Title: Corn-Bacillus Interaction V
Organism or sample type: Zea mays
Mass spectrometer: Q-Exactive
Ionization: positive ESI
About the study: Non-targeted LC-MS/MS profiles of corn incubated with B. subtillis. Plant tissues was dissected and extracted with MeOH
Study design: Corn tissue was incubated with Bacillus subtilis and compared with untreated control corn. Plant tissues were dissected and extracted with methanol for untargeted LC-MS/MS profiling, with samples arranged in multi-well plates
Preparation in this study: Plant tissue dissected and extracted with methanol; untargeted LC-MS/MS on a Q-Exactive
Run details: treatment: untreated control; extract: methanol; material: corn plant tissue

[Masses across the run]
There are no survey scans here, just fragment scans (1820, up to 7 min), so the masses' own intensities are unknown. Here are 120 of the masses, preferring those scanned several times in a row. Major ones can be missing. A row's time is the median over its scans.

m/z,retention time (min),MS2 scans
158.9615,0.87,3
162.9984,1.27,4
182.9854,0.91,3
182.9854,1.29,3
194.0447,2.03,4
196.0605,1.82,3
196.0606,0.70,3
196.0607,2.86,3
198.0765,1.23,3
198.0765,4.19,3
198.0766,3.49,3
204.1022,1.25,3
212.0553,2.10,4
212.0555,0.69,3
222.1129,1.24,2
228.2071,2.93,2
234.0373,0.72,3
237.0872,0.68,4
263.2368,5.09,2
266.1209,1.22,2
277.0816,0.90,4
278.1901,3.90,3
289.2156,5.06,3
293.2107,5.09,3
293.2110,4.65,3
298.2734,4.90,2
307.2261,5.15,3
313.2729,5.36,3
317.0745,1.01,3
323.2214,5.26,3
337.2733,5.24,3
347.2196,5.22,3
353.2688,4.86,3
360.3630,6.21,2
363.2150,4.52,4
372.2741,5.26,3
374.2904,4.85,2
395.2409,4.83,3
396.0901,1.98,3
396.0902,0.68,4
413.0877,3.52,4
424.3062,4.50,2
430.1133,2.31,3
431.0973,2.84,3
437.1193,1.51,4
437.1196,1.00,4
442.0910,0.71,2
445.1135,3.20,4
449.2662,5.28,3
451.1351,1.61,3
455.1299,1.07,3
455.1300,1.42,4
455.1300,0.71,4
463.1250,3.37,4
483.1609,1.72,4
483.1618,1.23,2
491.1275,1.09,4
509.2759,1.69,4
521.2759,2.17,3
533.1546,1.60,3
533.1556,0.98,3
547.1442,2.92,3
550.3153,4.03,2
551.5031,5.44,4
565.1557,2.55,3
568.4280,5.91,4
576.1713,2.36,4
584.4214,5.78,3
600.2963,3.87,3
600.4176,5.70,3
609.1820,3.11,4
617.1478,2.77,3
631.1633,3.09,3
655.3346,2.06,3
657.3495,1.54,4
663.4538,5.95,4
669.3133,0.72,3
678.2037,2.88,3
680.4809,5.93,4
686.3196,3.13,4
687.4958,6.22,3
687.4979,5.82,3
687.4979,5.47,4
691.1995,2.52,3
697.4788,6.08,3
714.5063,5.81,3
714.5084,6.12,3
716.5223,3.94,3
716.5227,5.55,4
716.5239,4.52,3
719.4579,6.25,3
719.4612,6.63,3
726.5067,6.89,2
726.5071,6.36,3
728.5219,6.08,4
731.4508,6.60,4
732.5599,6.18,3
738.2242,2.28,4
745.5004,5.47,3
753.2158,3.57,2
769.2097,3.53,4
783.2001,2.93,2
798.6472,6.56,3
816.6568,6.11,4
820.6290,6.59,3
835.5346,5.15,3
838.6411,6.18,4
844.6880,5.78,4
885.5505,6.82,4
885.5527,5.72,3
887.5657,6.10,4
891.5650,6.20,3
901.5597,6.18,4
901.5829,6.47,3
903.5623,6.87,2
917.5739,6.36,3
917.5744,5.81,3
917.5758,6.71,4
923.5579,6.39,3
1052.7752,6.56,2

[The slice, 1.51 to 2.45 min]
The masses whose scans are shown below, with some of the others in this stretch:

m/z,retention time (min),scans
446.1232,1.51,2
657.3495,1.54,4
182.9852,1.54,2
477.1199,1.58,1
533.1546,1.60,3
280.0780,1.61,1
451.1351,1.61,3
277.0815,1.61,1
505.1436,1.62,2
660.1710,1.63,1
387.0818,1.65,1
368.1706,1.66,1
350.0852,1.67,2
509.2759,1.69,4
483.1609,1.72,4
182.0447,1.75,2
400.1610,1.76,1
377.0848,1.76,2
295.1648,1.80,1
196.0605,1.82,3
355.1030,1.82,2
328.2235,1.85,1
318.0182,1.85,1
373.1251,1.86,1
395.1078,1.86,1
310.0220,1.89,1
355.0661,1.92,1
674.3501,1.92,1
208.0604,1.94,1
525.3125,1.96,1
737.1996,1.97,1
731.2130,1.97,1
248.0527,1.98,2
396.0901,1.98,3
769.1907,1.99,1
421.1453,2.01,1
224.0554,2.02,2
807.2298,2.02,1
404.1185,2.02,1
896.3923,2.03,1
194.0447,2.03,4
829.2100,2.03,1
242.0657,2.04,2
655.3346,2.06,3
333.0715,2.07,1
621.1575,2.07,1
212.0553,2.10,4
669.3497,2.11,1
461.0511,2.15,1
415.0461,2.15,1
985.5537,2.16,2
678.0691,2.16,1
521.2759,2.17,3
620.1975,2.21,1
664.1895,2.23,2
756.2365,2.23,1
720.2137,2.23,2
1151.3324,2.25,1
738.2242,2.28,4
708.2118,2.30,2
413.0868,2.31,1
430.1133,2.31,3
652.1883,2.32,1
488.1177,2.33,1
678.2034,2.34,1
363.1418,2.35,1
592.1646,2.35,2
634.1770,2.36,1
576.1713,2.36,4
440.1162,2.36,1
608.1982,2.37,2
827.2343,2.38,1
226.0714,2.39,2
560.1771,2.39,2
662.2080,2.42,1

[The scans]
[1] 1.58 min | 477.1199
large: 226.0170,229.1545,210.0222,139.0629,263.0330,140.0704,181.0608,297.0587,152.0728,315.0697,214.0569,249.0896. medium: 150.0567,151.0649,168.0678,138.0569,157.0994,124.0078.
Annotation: Small ions: 140.0704 C7H10NO2+.

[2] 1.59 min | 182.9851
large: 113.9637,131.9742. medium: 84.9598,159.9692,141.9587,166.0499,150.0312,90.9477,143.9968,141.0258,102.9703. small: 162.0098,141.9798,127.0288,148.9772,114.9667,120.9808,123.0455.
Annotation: Reads as inorganic or metal-containing ion. Estimated probability 0.80.

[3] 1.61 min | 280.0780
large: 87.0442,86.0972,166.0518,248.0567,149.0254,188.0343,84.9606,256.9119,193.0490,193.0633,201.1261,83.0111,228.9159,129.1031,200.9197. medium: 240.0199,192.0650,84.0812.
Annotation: Small ions: 87.0442 C4H7O2+, 84.0812 C5H10N+.

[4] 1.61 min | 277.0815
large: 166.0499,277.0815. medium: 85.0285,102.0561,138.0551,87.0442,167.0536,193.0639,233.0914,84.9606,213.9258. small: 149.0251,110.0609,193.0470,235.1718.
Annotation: Tentative formulas, best first: C13H13N2O5+, score 0.31. Small ions: 138.0551 C7H8NO2+, 87.0442 C4H7O2+, 85.0285 C4H5O2+.

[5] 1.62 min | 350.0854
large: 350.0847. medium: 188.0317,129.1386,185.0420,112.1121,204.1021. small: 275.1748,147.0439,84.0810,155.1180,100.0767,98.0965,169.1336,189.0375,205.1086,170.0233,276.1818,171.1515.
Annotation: Best ion formula, uncertain: C14H17NNaO8+. Estimated probability 0.63.
Possible structures for C14H17NO8 [M+Na]+ (probability):
  HBOA + O-Hex, O=C1Nc2ccccc2OC1OC1OC(CO)C(O)C(O)C1O, p=19%
  O=C1Oc2ccccc2NC1OC1OC(CO)C(O)C(O)C1O, p=6%
  none of these, p=75%
Peaks:
  84.0810 C5H10N+
  98.0965 C6H12N+
  100.0767 C5H10NO+
  112.1121 C7H14N+
  147.0439 C9H7O2+
  185.0420 C6H10NaO5+
  188.0317 C8H7NNaO3+
  204.1021 C12H14NO2+
  350.0847 C14H17NNaO8+ precursor

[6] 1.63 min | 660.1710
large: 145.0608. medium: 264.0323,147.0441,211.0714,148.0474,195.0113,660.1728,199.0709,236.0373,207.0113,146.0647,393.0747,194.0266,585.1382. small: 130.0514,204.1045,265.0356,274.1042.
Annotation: C26H34N3O15S+; most likely C26H33N3O15S as [M+H]+. No structure assigned. Estimated probability 0.83. Likely class: Carboxylic acids and derivatives. A better scan would help confirm this.
Peaks:
  145.0608 C5H9N2O3+
  147.0441 C9H7O2+
  194.0266 C9H8NO2S+
  195.0113 C9H7O3S+
  199.0709 C8H11N2O4+
  204.1045 C9H18NO2S+
  207.0113 C10H7O3S+
  211.0714 C9H11N2O4+
  236.0373 C11H10NO3S+
  264.0323 C12H10NO4S+
  274.1042 C10H16N3O6+
  393.0747 C17H17N2O7S+
  585.1382 C24H29N2O13S+ loss of C2H5NO2
  660.1728 C26H34N3O15S+ precursor

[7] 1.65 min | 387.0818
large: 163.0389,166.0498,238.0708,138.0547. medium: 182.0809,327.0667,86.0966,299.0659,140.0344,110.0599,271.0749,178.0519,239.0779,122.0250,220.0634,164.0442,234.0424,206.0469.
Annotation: Best ion formula, uncertain: C18H15N2O8+. Another ion of the same compound would help confirm this. Estimated probability 0.76.
Peaks:
  110.0599 C6H8NO+
  138.0547 C7H8NO2+
  140.0344 C6H6NO3+
  163.0389 C9H7O3+
  166.0498 C8H8NO3+
  299.0659 C15H11N2O5+ loss of C3H4O3

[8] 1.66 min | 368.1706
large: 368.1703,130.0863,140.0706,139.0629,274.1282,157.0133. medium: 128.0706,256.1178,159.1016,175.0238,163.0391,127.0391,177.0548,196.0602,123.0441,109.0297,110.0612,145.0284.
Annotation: Best ion formula, uncertain: C18H26NO7+. A better scan would help confirm this. Estimated probability 0.68.
Peaks:
  123.0441 C7H7O2+
  127.0391 C6H7O3+
  128.0706 C6H10NO2+
  130.0863 C6H12NO2+
  139.0629 C7H9NO2+•
  140.0706 C7H10NO2+
  145.0284 C9H5O2+
  157.0133 C6H5O5+
  159.1016 C8H15O3+
  163.0391 C9H7O3+
  175.0238 C6H7O6+
  177.0548 C10H9O3+
  196.0602 C9H10NO4+
  256.1178 C12H18NO5+
  274.1282 C12H20NO6+ loss of C6H6O
  368.1703 C18H26NO7+ precursor

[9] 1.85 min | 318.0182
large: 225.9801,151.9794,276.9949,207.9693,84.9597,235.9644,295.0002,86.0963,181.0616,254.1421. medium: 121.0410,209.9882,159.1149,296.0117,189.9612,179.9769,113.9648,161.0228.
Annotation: Likely iron adduct ion: FeC12H12N3O4+. Estimated probability 0.87.

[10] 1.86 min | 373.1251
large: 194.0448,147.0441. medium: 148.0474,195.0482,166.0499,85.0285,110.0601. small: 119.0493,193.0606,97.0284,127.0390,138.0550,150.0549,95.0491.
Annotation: Tentative formulas, best first: C16H25N2O4S2+, score 0.56; C15H21N2O9+, score 0.16. The first would be C16H24N2O4S2 as [M+H]+. Assuming C16H25N2O4S2+: assigned ions: 194.0448 C9H8NO4+, 166.0499 C8H8NO3+, 147.0441 C9H7O2+, 119.0493 C8H7O+, 110.0601 C6H8NO+, 85.0285 C4H5O2+.

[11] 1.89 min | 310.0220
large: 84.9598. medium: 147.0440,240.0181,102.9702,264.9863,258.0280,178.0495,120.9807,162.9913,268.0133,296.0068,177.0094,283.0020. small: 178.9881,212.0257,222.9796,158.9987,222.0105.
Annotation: Likely calcium adduct ion: CaC9H10N4O6+. Estimated probability 0.51.

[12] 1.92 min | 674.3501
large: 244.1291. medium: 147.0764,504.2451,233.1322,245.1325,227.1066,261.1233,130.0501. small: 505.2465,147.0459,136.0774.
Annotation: [M+H]+ of C32H47N7O9; a weak lead is CC(N)C(=O)NC(C(=O)N1CCCC1C(=O)NC(Cc1ccc(O)cc1)C(=O)N1CCCC1C(=O)NC(CCC(N)=O)C(=O)O)C(C)C or something close to it. Estimated probability 0.51.
Peaks:
  130.0501 C5H8NO3+
  147.0764 C5H11N2O3+
  227.1066 C15H15O2+
  233.1322 C18H17+
  244.1291 C10H18N3O4+
  261.1233 C14H17N2O3+
  504.2451 C24H34N5O7+

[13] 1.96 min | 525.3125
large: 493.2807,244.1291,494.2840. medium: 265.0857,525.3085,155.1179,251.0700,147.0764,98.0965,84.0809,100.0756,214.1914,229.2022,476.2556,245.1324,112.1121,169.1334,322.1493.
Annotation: Small ions: 169.1334 C9H17N2O+, 155.1179 C8H15N2O+, 147.0764 C5H11N2O3+, 112.1121 C7H14N+, 100.0756 C5H10NO+, 98.0965 C6H12N+, 84.0809 C5H10N+.

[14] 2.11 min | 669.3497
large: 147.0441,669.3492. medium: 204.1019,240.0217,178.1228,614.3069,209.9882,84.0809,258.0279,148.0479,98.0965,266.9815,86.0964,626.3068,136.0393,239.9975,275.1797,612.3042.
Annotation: Small ions: 98.0965 C6H12N+, 86.0964 C5H12N+, 84.0809 C5H10N+.

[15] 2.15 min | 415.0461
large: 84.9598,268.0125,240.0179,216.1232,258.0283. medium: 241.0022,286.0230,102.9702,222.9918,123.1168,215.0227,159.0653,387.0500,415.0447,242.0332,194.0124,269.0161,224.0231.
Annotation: Small ions: 159.0653 C7H11O4+, 123.1168 C9H15+.

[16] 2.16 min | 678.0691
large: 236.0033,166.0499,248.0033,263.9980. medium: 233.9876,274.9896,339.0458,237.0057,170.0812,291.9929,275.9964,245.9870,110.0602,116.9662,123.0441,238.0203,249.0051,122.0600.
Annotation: Small ions: 170.0812 C8H12NO3+, 123.0441 C7H7O2+, 122.0600 C7H8NO+, 110.0602 C6H8NO+.

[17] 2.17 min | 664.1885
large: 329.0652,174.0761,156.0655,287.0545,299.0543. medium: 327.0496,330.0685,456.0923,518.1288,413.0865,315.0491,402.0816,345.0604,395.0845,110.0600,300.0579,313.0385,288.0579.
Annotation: C30H34NO16+; most likely C30H33NO16 as [M+H]+. No structure assigned. Estimated probability 0.87.
Peaks:
  110.0600 C6H8NO+
  156.0655 C7H10NO3+
  174.0761 C7H12NO4+
  287.0545 C15H11O6+
  299.0543 C16H11O6+
  315.0491 C16H11O7+
  327.0496 C17H11O7+
  329.0652 C17H13O7+
  345.0604 C17H13O8+
  402.0816 C19H16NO9+
  413.0865 C21H17O9+
  456.0923 C22H18NO10+
  518.1288 C24H24NO12+

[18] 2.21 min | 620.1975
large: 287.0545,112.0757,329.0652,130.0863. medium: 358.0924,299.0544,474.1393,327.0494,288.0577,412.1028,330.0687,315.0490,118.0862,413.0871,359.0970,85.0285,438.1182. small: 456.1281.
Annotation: C29H34NO14+; most likely C29H33NO14 as [M+H]+. No structure assigned. A better scan would help confirm this. Estimated probability 0.87.
Peaks:
  85.0285 C4H5O2+
  112.0757 C6H10NO+
  118.0862 C5H12NO2+
  130.0863 C6H12NO2+
  287.0545 C15H11O6+
  299.0544 C16H11O6+
  315.0490 C16H11O7+
  327.0494 C17H11O7+
  329.0652 C17H13O7+
  358.0924 C18H16NO7+
  412.1028 C21H18NO8+
  413.0871 C21H17O9+
  438.1182 C23H20NO8+
  456.1281 C23H22NO9+
  474.1393 C23H24NO10+

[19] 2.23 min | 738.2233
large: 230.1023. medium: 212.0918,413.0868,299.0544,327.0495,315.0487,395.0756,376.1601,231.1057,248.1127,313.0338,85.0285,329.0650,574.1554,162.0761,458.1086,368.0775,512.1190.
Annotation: C33H40NO18+; most likely C33H39NO18 as [M+H]+. No structure assigned. Estimated probability 0.81.
Peaks:
  85.0285 C4H5O2+
  162.0761 C6H12NO4+
  212.0918 C10H14NO4+
  230.1023 C10H16NO5+
  248.1127 C10H18NO6+
  299.0544 C16H11O6+
  313.0338 C16H9O7+
  327.0495 C17H11O7+
  329.0650 C17H13O7+
  368.0775 C19H14NO7+
  376.1601 C16H26NO9+
  395.0756 C21H15O8+
  413.0868 C21H17O9+
  458.1086 C22H20NO10+
  512.1190 C25H22NO11+
  574.1554 C27H28NO13+

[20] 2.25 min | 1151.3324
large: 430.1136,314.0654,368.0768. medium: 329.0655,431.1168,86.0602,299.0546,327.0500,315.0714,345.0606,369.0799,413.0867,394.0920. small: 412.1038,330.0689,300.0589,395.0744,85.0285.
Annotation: Best ion formula, uncertain: C54H59N2O26+. Another ion of the same compound would help confirm this. Estimated probability 0.62.
Peaks:
  86.0602 C4H8NO+
  299.0546 C16H11O6+
  314.0654 C16H12NO6+
  327.0500 C17H11O7+
  329.0655 C17H13O7+
  345.0606 C17H13O8+
  368.0768 C19H14NO7+
  394.0920 C21H16NO7+
  412.1038 C21H18NO8+
  413.0867 C21H17O9+
  430.1136 C21H20NO9+

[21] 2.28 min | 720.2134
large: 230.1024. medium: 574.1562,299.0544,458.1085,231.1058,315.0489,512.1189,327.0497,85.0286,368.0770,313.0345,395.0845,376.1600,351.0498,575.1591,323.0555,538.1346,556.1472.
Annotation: Elutes with scan 19, and the two masses fit one molecule, C33H39NO18, as [M+H]+ there and [M+H-H2O]+ here. The ion is then C33H38NO17+.
Peaks:
  85.0286 C4H5O2+
  230.1024 C10H16NO5+
  299.0544 C16H11O6+
  313.0345 C16H9O7+
  315.0489 C16H11O7+
  323.0555 C18H11O6+
  327.0497 C17H11O7+
  351.0498 C19H11O7+
  368.0770 C19H14NO7+
  376.1600 C16H26NO9+
  458.1085 C22H20NO10+
  512.1189 C25H22NO11+
  538.1346 C27H24NO11+
  556.1472 C27H26NO12+
  574.1562 C27H28NO13+

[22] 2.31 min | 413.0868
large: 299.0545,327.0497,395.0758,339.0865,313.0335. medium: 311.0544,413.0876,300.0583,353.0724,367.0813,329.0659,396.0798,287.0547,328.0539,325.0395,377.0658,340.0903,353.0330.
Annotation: C21H17O9+; most likely C21H16O9 as [M+H]+. No structure assigned. Estimated probability 0.89.
Peaks:
  287.0547 C15H11O6+
  299.0545 C16H11O6+
  311.0544 C17H11O6+
  313.0335 C16H9O7+
  327.0497 C17H11O7+ loss of C4H6O2
  329.0659 C17H13O7+ loss of C4H4O2
  339.0865 C19H15O6+ loss of C2H2O3
  367.0813 C20H15O7+ loss of CH2O2
  377.0658 C21H13O7+ loss of 2 H2O
  395.0758 C21H15O8+ loss of H2O
  413.0876 C21H17O9+ precursor

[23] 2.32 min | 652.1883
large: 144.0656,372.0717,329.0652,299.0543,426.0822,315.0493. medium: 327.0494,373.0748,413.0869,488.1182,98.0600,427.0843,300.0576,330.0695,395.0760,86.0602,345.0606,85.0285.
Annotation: Best ion formula, uncertain: C29H34NO16+. Another ion of the same compound would help confirm this. Estimated probability 0.61.
Peaks:
  85.0285 C4H5O2+
  86.0602 C4H8NO+
  98.0600 C5H8NO+
  144.0656 C6H10NO3+
  299.0543 C16H11O6+
  315.0493 C16H11O7+
  327.0494 C17H11O7+
  329.0652 C17H13O7+
  345.0606 C17H13O8+
  372.0717 C18H14NO8+
  395.0760 C21H15O8+
  413.0869 C21H17O9+
  426.0822 C21H16NO9+
  488.1182 C23H22NO11+

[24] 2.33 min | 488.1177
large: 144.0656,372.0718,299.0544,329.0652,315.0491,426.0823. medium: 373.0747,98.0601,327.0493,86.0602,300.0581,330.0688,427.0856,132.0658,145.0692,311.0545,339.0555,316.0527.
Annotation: Small ions: 144.0656 C6H10NO3+, 132.0658 C5H10NO3+, 98.0601 C5H8NO+, 86.0602 C4H8NO+.

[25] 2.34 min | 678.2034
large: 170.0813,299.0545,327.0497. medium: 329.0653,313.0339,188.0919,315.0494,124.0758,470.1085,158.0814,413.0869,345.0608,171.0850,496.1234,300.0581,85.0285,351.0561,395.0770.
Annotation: C31H36NO16+; most likely C31H35NO16 as [M+H]+. No structure assigned. Estimated probability 0.80.
Peaks:
  85.0285 C4H5O2+
  124.0758 C7H10NO+
  158.0814 C7H12NO3+
  170.0813 C8H12NO3+
  188.0919 C8H14NO4+
  299.0545 C16H11O6+
  313.0339 C16H9O7+
  315.0494 C16H11O7+
  327.0497 C17H11O7+
  329.0653 C17H13O7+
  345.0608 C17H13O8+
  351.0561 C12H15O12+
  395.0770 C21H15O8+
  413.0869 C21H17O9+
  470.1085 C23H20NO10+
  496.1234 C25H22NO10+

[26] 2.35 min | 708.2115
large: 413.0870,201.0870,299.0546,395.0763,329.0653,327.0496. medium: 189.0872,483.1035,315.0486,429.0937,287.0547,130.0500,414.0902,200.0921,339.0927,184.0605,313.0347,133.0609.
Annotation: Small ions: 130.0500 C5H8NO3+.

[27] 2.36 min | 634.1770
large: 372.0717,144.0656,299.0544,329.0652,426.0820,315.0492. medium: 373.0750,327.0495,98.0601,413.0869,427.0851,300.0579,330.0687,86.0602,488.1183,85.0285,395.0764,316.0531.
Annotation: C29H32NO15+; most likely C29H31NO15 as [M+H]+. No structure assigned. Estimated probability 0.90.
Peaks:
  85.0285 C4H5O2+
  86.0602 C4H8NO+
  98.0601 C5H8NO+
  144.0656 C6H10NO3+
  299.0544 C16H11O6+
  315.0492 C16H11O7+
  327.0495 C17H11O7+
  329.0652 C17H13O7+
  372.0717 C18H14NO8+
  395.0764 C21H15O8+
  413.0869 C21H17O9+
  426.0820 C21H16NO9+
  488.1183 C23H22NO11+

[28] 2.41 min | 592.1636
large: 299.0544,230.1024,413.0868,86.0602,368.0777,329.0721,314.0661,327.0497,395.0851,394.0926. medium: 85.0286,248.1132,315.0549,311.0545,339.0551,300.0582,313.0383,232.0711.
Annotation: C27H30NO14+; most likely C27H29NO14 as [M+H]+. No structure assigned. Estimated probability 0.81.
Peaks:
  85.0286 C4H5O2+
  86.0602 C4H8NO+
  230.1024 C10H16NO5+
  248.1132 C10H18NO6+
  299.0544 C16H11O6+
  311.0545 C17H11O6+
  314.0661 C16H12NO6+
  315.0549 C9H15O12+
  327.0497 C17H11O7+
  329.0721 C10H17O12+
  339.0551 C11H15O12+
  368.0777 C19H14NO7+
  394.0926 C21H16NO7+
  395.0851 C17H17NO10+•
  413.0868 C21H17O9+

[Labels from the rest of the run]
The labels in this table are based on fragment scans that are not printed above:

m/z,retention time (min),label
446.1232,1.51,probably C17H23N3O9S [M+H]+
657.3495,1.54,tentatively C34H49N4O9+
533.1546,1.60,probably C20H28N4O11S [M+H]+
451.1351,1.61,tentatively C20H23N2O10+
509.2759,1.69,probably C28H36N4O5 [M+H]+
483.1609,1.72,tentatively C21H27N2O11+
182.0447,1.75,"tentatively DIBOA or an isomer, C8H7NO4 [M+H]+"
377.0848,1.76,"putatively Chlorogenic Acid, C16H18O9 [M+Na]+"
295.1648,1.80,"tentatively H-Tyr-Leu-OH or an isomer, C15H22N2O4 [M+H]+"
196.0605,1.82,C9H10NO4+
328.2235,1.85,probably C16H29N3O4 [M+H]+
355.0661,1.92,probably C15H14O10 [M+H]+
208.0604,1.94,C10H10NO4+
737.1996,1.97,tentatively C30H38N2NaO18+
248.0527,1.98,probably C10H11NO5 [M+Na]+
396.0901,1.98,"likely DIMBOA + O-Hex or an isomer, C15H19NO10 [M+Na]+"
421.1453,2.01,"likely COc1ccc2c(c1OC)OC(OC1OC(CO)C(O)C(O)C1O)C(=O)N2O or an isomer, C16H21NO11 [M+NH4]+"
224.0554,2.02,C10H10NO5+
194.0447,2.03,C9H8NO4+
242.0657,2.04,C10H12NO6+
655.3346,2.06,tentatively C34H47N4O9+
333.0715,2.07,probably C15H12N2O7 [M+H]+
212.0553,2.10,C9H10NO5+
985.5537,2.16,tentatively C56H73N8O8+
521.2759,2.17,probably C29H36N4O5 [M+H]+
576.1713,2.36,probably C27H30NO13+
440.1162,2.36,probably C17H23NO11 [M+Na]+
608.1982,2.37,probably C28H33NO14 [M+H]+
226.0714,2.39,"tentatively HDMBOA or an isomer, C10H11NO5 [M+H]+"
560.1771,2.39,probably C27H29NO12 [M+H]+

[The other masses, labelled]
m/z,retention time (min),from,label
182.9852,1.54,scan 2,probably an inorganic or metal-containing ion
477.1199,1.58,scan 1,no label
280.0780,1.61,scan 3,no label
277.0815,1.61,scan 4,no label
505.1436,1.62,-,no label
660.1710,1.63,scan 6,probably C26H33N3O15S [M+H]+
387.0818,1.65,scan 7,tentatively C18H15N2O8+
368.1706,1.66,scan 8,tentatively C18H26NO7+
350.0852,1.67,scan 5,tentatively C14H17NNaO8+
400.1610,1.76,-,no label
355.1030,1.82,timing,probably [M+H]+ of the molecule that gives 377.0848 (putatively Chlorogenic Acid)
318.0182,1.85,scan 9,probably an iron adduct ion
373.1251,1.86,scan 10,no label
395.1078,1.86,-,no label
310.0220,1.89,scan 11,probably a calcium adduct ion
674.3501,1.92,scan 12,"tentatively CC(N)C(=O)NC(C(=O)N1CCCC1C(=O)NC(Cc1ccc(O)cc1)C(=O)N1CCCC1C(=O)NC(CCC(N)=O)C(=O)O)C(C)C or an isomer, C32H47N7O9 [M+H]+"
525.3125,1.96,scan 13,no label
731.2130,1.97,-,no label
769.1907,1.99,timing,probably [2M+Na]+ of the molecule that gives 396.0901 (likely DIMBOA + O-Hex or an isomer)
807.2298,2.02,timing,probably [2M+H]+ of the molecule that gives 421.1453 (C16H21NO11)
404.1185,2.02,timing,probably [M+H]+ of the molecule that gives 421.1453 (C16H21NO11)
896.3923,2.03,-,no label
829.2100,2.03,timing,probably [2M+Na]+ of the molecule that gives 421.1453 (C16H21NO11)
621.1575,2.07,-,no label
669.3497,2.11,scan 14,no label
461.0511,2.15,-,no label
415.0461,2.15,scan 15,no label
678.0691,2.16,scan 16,no label
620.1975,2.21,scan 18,probably C29H33NO14 [M+H]+
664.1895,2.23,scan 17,probably C30H33NO16 [M+H]+
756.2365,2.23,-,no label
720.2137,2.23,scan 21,tentatively C33H38NO17+
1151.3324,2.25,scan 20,tentatively C54H59N2O26+
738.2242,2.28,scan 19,probably C33H39NO18 [M+H]+
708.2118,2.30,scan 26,no label
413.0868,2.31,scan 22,probably C21H16O9 [M+H]+
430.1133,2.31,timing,probably [M+NH4]+ of the molecule that gives 413.0868 (C21H16O9)
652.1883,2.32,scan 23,tentatively C29H34NO16+
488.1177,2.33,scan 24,no label
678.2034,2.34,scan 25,probably C31H35NO16 [M+H]+
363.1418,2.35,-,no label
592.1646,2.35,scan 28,probably C27H29NO14 [M+H]+
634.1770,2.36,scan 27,probably C29H31NO15 [M+H]+
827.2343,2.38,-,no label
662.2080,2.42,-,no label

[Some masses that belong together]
- At 1.76 min, 2 masses probably come from one molecule, putatively Chlorogenic Acid (C16H18O9): 377.0848 [M+Na]+ and 355.1030 [M+H]+.
- At 1.98 min, 2 masses probably come from one molecule, likely DIMBOA + O-Hex or an isomer (C15H19NO10): 396.0901 [M+Na]+ and 769.1907 [2M+Na]+.
- At 2.01 min, 4 masses probably come from one molecule, likely COc1ccc2c(c1OC)OC(OC1OC(CO)C(O)C(O)C1O)C(=O)N2O or an isomer (C16H21NO11): 421.1453 [M+NH4]+, 404.1185 [M+H]+, 807.2298 [2M+H]+ and 829.2100 [2M+Na]+.
- At 2.31 min, 2 masses probably come from one molecule, C21H16O9: 413.0868 [M+H]+ and 430.1133 [M+NH4]+.